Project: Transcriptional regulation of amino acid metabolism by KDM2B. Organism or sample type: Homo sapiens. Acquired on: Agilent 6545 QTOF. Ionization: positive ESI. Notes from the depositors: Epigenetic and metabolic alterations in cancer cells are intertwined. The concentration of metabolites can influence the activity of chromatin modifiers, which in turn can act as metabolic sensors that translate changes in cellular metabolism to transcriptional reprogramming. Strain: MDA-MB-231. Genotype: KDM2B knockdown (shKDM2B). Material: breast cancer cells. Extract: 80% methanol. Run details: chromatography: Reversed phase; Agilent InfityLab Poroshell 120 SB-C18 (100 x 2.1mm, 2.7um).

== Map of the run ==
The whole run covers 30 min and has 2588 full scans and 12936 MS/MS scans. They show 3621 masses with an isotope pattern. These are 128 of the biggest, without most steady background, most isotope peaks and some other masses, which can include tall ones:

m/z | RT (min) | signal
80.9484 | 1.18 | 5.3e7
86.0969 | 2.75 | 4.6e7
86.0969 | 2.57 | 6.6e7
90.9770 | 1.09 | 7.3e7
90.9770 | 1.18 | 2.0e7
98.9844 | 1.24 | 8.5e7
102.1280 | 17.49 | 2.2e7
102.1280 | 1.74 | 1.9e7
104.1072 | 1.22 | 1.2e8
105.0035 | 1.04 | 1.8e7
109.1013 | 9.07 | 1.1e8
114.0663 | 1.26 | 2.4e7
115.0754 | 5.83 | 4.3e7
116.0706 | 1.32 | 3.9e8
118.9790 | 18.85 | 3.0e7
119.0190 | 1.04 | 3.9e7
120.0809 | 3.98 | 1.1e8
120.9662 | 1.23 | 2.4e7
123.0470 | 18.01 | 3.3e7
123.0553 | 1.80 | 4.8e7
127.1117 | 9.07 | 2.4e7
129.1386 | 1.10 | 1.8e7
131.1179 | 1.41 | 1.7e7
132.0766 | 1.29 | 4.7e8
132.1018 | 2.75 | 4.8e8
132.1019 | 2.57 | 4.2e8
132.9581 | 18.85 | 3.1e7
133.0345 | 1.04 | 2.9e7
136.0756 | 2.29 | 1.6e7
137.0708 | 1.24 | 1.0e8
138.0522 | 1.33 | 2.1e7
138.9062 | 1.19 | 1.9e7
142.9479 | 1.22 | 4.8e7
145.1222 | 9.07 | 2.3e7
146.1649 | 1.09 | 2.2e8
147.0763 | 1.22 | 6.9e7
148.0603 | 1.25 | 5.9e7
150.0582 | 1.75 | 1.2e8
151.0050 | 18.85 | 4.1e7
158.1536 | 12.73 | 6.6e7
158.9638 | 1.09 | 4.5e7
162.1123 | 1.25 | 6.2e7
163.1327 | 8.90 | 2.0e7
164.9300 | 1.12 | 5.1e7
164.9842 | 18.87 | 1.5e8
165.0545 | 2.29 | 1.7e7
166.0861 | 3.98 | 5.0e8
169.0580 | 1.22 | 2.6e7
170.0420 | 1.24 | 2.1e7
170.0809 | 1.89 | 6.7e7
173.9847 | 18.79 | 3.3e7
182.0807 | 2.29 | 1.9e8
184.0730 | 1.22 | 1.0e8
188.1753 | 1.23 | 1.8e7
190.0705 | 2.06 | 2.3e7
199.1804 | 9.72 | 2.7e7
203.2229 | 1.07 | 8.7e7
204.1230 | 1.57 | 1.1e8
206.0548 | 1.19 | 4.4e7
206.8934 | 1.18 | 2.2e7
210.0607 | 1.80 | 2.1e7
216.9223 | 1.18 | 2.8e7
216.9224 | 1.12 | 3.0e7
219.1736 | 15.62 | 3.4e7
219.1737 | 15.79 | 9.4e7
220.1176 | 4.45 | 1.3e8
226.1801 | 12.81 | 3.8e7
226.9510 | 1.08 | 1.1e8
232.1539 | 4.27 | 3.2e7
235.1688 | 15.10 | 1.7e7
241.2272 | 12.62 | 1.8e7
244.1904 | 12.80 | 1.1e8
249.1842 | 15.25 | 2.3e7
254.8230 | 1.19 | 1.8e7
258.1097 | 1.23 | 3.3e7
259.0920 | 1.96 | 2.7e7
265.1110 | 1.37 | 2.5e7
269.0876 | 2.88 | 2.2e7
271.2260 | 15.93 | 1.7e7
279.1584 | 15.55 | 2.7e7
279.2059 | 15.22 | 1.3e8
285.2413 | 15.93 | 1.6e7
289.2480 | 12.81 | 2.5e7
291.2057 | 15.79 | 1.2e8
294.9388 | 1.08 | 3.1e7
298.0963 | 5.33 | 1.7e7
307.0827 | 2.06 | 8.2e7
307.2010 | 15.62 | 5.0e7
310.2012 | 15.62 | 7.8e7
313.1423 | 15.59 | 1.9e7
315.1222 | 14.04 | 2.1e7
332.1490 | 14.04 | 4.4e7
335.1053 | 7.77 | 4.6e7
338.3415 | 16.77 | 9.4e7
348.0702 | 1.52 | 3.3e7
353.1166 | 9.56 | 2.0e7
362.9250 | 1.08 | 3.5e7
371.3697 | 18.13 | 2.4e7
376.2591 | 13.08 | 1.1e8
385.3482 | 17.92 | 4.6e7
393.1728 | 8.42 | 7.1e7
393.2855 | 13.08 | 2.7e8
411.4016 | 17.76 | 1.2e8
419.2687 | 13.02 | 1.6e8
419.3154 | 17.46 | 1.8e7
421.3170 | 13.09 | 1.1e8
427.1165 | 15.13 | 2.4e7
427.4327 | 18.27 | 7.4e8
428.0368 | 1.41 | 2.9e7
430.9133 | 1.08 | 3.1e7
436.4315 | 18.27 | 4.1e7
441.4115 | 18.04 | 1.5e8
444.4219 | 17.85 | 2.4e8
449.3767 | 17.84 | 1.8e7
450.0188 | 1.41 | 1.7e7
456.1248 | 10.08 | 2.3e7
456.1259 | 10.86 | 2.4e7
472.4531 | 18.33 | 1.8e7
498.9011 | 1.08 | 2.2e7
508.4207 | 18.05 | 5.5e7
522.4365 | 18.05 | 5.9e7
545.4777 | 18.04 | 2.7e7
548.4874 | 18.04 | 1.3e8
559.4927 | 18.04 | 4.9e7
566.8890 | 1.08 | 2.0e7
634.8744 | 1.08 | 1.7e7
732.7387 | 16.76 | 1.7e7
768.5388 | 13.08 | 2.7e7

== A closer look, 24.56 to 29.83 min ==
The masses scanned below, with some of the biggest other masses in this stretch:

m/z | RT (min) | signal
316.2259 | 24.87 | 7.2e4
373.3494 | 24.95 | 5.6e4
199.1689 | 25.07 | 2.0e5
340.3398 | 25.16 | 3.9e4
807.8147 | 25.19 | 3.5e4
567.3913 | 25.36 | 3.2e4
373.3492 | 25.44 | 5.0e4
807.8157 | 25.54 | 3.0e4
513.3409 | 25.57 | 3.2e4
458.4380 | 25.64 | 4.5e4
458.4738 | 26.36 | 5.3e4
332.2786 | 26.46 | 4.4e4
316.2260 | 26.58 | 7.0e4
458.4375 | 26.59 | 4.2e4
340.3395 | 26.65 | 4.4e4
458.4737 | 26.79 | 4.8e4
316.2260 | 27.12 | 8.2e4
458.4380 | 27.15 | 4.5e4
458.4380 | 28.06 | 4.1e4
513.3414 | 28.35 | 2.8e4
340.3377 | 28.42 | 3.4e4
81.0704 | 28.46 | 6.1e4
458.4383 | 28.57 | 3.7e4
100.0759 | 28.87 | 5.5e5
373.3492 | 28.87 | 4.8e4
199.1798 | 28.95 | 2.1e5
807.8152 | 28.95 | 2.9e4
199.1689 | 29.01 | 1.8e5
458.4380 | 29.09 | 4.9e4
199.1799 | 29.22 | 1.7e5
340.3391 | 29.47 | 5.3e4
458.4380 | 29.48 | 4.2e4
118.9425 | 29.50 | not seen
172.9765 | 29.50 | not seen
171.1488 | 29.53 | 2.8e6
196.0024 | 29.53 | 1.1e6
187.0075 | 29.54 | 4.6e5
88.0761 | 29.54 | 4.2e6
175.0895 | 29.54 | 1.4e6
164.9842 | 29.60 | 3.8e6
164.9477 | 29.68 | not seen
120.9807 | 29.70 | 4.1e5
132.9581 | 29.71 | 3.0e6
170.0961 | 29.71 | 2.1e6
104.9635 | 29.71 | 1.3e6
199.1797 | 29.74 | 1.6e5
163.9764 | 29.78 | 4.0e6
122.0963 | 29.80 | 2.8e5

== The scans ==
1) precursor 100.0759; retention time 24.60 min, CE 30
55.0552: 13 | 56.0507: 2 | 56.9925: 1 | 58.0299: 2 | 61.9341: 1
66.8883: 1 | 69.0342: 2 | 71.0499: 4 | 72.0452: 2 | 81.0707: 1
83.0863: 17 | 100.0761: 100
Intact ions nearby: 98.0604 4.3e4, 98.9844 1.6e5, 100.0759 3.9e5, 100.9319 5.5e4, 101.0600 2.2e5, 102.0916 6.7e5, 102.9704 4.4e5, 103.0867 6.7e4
Tentative composition C5H10NO+.
Assigned peaks: 55.0552: C4H7+ (loss of CH3NO); 56.0507: C3H6N+ (loss of C2H4O); 58.0299: C2H4NO+ (loss of C3H6); 69.0342: C4H5O+ (loss of CH5N); 71.0499: C4H7O+ (loss of CH3N); 72.0452: C3H6NO+ (loss of C2H4); 100.0761: C5H10NO+ precursor

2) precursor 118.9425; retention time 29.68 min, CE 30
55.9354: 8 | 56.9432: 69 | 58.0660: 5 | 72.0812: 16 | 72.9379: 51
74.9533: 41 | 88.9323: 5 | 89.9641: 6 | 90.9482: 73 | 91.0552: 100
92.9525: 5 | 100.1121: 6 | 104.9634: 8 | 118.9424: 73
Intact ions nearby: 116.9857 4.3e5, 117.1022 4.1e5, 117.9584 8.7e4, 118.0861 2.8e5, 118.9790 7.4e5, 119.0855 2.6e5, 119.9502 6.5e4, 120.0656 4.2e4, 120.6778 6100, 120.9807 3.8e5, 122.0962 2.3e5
Reads as iron adduct ion (FeCH3O3+).

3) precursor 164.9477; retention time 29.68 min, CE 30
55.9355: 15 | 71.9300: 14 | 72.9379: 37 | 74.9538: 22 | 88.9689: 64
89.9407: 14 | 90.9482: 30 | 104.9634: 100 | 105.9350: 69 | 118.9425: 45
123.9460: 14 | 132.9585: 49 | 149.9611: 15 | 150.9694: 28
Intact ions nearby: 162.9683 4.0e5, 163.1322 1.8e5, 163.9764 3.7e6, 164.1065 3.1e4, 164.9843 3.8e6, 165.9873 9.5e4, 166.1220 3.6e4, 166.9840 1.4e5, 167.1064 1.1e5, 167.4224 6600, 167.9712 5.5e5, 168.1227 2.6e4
Reads as iron adduct ion (FeC2H5O5+).

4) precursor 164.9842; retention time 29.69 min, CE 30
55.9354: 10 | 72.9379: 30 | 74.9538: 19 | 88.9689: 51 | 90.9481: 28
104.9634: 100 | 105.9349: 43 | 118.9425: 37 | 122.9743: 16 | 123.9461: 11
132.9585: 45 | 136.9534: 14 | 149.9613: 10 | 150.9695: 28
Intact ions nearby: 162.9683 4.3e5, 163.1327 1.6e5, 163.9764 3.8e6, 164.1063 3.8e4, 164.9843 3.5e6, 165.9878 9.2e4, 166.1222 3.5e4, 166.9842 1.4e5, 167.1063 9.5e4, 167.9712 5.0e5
Reads as inorganic or metal-containing ion.

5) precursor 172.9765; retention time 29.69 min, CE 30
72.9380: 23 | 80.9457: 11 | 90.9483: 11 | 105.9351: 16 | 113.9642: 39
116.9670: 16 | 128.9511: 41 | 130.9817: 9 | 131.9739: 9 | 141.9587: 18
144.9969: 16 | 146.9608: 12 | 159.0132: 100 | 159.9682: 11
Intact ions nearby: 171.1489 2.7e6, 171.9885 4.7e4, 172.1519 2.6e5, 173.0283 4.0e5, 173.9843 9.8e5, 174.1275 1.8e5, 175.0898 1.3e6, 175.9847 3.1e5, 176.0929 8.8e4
Reads as inorganic or metal-containing ion.

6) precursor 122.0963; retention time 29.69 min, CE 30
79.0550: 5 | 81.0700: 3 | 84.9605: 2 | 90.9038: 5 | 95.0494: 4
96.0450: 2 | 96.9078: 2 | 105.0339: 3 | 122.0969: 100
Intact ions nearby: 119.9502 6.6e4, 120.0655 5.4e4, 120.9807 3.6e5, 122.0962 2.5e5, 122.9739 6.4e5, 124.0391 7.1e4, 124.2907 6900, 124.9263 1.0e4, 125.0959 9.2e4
Ion formula C8H12N+; adduct and structure open.

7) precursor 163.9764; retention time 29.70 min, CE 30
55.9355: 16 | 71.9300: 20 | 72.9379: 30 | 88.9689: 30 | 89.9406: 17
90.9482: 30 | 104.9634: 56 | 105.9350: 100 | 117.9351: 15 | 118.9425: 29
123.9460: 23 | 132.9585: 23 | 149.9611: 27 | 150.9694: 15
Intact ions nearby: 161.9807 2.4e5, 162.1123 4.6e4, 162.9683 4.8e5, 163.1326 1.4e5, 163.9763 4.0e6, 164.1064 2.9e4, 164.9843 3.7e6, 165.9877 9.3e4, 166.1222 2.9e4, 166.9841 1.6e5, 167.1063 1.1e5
Reads as inorganic or metal-containing ion.

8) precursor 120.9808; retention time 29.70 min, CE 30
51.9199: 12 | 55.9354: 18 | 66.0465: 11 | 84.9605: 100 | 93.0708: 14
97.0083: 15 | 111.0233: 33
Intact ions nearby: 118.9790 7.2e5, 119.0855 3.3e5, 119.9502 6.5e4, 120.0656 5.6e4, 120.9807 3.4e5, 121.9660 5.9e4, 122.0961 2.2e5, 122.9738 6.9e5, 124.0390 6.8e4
Reads as calcium adduct ion (CaC2H4NONa+). A better scan would help confirm this.

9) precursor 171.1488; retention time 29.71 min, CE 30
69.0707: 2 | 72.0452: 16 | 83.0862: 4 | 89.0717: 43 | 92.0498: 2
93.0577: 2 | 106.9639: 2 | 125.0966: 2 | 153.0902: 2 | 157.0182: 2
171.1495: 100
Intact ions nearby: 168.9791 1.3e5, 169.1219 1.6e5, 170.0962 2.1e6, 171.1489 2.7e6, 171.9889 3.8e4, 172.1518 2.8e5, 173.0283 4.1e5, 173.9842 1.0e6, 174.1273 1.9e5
Tentatively 3-Cyclohexyl-1,1-dimethylurea, CN(C)C(=O)NC1CCCCC1 (C9H18N2O, [M+H]+).
Chance of each structure for C9H18N2O [M+H]+: 0.64 3-Cyclohexyl-1,1-dimethylurea, CN(C)C(=O)NC1CCCCC1; 0.36 something else
Assigned peaks: 69.0707: C5H9+; 72.0452: C3H6NO+ (loss of C6H13N); 83.0862: C6H11+ (loss of C3H8N2O); 89.0717: C3H9N2O+ (loss of C6H10); 92.0498: C6H6N+; 125.0966: C8H13O+ (loss of CH6N2); 171.1495: C9H19N2O+ precursor

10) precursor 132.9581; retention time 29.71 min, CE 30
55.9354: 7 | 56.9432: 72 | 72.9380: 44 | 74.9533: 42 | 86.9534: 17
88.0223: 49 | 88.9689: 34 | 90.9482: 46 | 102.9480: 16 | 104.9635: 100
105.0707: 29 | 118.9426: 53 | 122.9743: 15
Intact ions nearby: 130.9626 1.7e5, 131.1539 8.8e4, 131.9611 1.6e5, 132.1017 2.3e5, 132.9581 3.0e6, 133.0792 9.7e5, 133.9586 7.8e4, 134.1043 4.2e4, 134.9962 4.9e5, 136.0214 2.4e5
Reads as inorganic or metal-containing ion.

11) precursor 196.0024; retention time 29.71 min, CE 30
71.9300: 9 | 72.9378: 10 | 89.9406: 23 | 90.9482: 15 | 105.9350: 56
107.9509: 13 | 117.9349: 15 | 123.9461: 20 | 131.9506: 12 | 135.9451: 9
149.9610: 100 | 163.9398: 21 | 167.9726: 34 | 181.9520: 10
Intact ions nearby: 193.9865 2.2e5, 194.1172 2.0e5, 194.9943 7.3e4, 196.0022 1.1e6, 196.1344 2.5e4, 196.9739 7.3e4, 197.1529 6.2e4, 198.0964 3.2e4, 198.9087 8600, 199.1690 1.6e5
Reads as inorganic or metal-containing ion.

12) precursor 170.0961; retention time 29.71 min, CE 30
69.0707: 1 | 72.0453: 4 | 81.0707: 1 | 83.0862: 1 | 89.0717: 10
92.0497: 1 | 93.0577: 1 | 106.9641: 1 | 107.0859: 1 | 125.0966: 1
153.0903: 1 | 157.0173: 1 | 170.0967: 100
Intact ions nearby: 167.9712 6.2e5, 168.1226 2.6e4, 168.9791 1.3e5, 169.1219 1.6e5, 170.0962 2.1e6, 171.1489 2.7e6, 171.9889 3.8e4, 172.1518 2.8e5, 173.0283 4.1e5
Ion formula C12H12N+; adduct and structure open.

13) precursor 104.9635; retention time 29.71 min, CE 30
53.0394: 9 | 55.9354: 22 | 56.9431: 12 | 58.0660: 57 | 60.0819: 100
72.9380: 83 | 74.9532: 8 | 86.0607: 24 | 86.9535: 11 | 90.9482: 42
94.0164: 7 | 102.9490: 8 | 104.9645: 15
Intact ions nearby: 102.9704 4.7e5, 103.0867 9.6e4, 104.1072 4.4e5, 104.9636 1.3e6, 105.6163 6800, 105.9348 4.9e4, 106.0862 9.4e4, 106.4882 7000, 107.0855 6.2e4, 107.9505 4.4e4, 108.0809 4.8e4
Reads as iron adduct ion (FeCH5O2+).

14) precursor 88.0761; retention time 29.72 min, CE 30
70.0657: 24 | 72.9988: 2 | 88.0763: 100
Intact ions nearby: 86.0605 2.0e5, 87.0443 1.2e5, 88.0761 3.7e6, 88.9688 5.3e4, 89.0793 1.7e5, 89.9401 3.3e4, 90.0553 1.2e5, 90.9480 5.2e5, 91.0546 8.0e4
Ion formula C4H10NO+; adduct and structure open.
Chance of each structure: 0.28 Diethanolamine, OCCNCCO as [M+H-H2O]+; 0.05 1,2-dimethylaziridin-2-ol, CN1CC1(C)O as [M+H]+; 0.04 2-(1-Aziridinyl)ethanol, OCCN1CC1 as [M+H]+; 0.63 something else
Assigned peaks: 70.0657: C4H8N+ (loss of H2O); 88.0763: C4H10NO+ precursor

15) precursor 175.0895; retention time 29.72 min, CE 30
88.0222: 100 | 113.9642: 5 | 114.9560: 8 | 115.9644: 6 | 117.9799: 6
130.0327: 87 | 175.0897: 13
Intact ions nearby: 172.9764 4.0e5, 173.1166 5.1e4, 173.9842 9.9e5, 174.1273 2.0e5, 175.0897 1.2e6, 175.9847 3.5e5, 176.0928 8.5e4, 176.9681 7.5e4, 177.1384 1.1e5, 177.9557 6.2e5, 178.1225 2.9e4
Ion C7H15N2OS+, likely [M+H]+ of C7H14N2OS; structure open.
Chance of each structure for C7H14N2OS [M+H]+: 0.36 N,N-dimethylmorpholine-4-carbothioamide, CN(C)C(=S)N1CCOCC1; 0.64 something else
Assigned peaks: 88.0222: C3H6NS+ (loss of C4H9NO); 130.0327: C5H8NOS+ (loss of C2H7N); 175.0897: C7H15N2OS+ precursor

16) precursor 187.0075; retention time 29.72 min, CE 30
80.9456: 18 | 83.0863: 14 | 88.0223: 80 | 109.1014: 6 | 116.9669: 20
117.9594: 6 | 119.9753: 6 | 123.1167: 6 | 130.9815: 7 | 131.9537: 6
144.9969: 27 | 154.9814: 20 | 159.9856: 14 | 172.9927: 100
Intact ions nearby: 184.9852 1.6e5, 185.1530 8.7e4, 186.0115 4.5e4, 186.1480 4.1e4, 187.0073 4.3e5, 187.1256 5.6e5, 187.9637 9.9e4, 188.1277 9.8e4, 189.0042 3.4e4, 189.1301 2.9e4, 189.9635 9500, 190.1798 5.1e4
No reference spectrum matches. Formula: undetermined. The spectrum may be mixed.

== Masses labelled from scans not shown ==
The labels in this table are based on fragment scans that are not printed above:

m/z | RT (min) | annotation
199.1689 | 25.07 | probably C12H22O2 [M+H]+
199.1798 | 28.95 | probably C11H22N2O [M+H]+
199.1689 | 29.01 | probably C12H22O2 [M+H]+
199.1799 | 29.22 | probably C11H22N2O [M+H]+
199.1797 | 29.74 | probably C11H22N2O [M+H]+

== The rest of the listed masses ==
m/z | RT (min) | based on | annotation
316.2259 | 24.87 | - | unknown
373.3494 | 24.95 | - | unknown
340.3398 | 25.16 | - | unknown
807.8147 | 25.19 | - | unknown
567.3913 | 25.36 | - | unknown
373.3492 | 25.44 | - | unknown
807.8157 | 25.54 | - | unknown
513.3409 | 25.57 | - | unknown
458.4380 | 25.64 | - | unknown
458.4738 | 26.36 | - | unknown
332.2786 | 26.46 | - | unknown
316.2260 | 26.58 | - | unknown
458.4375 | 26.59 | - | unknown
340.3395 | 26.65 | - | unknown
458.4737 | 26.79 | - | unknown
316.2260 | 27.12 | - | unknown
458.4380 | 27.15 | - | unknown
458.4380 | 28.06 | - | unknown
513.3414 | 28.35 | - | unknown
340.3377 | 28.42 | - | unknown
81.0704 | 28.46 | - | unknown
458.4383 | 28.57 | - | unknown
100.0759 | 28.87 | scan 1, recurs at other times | tentatively C5H10NO+ (perhaps background, or a peak's tail)
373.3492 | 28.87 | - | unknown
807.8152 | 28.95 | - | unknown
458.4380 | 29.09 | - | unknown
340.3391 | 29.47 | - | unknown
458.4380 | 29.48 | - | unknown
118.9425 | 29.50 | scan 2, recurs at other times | probably an iron adduct ion (not in the survey scan, so doubtful) (perhaps background, or a peak's tail)
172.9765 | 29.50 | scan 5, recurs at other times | probably an inorganic or metal-containing ion (not in the survey scan, so doubtful) (perhaps background, or a peak's tail)
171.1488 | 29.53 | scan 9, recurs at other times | tentatively 3-Cyclohexyl-1,1-dimethylurea, C9H18N2O [M+H]+ (perhaps background, or a peak's tail)
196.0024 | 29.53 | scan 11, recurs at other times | probably an inorganic or metal-containing ion (perhaps background, or a peak's tail)
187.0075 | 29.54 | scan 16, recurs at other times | unknown (perhaps background, or a peak's tail)
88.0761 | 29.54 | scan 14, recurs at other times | C4H10NO+ (perhaps background, or a peak's tail)
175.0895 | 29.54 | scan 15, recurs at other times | probably C7H14N2OS [M+H]+ (perhaps background, or a peak's tail)
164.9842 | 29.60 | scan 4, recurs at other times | probably an inorganic or metal-containing ion (perhaps background, or a peak's tail)
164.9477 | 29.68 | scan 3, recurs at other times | probably an iron adduct ion (not in the survey scan, so doubtful) (perhaps background, or a peak's tail)
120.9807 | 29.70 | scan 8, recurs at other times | probably a calcium adduct ion (perhaps background, or a peak's tail)
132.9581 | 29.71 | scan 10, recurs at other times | probably an inorganic or metal-containing ion (perhaps background, or a peak's tail)
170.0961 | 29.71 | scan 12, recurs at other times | probably C12H12N+ (perhaps background, or a peak's tail)
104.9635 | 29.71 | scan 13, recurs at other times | probably an iron adduct ion (perhaps background, or a peak's tail)
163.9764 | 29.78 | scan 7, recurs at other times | probably an inorganic or metal-containing ion (perhaps background, or a peak's tail)
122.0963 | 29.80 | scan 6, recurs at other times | probably C8H12N+ (perhaps background, or a peak's tail)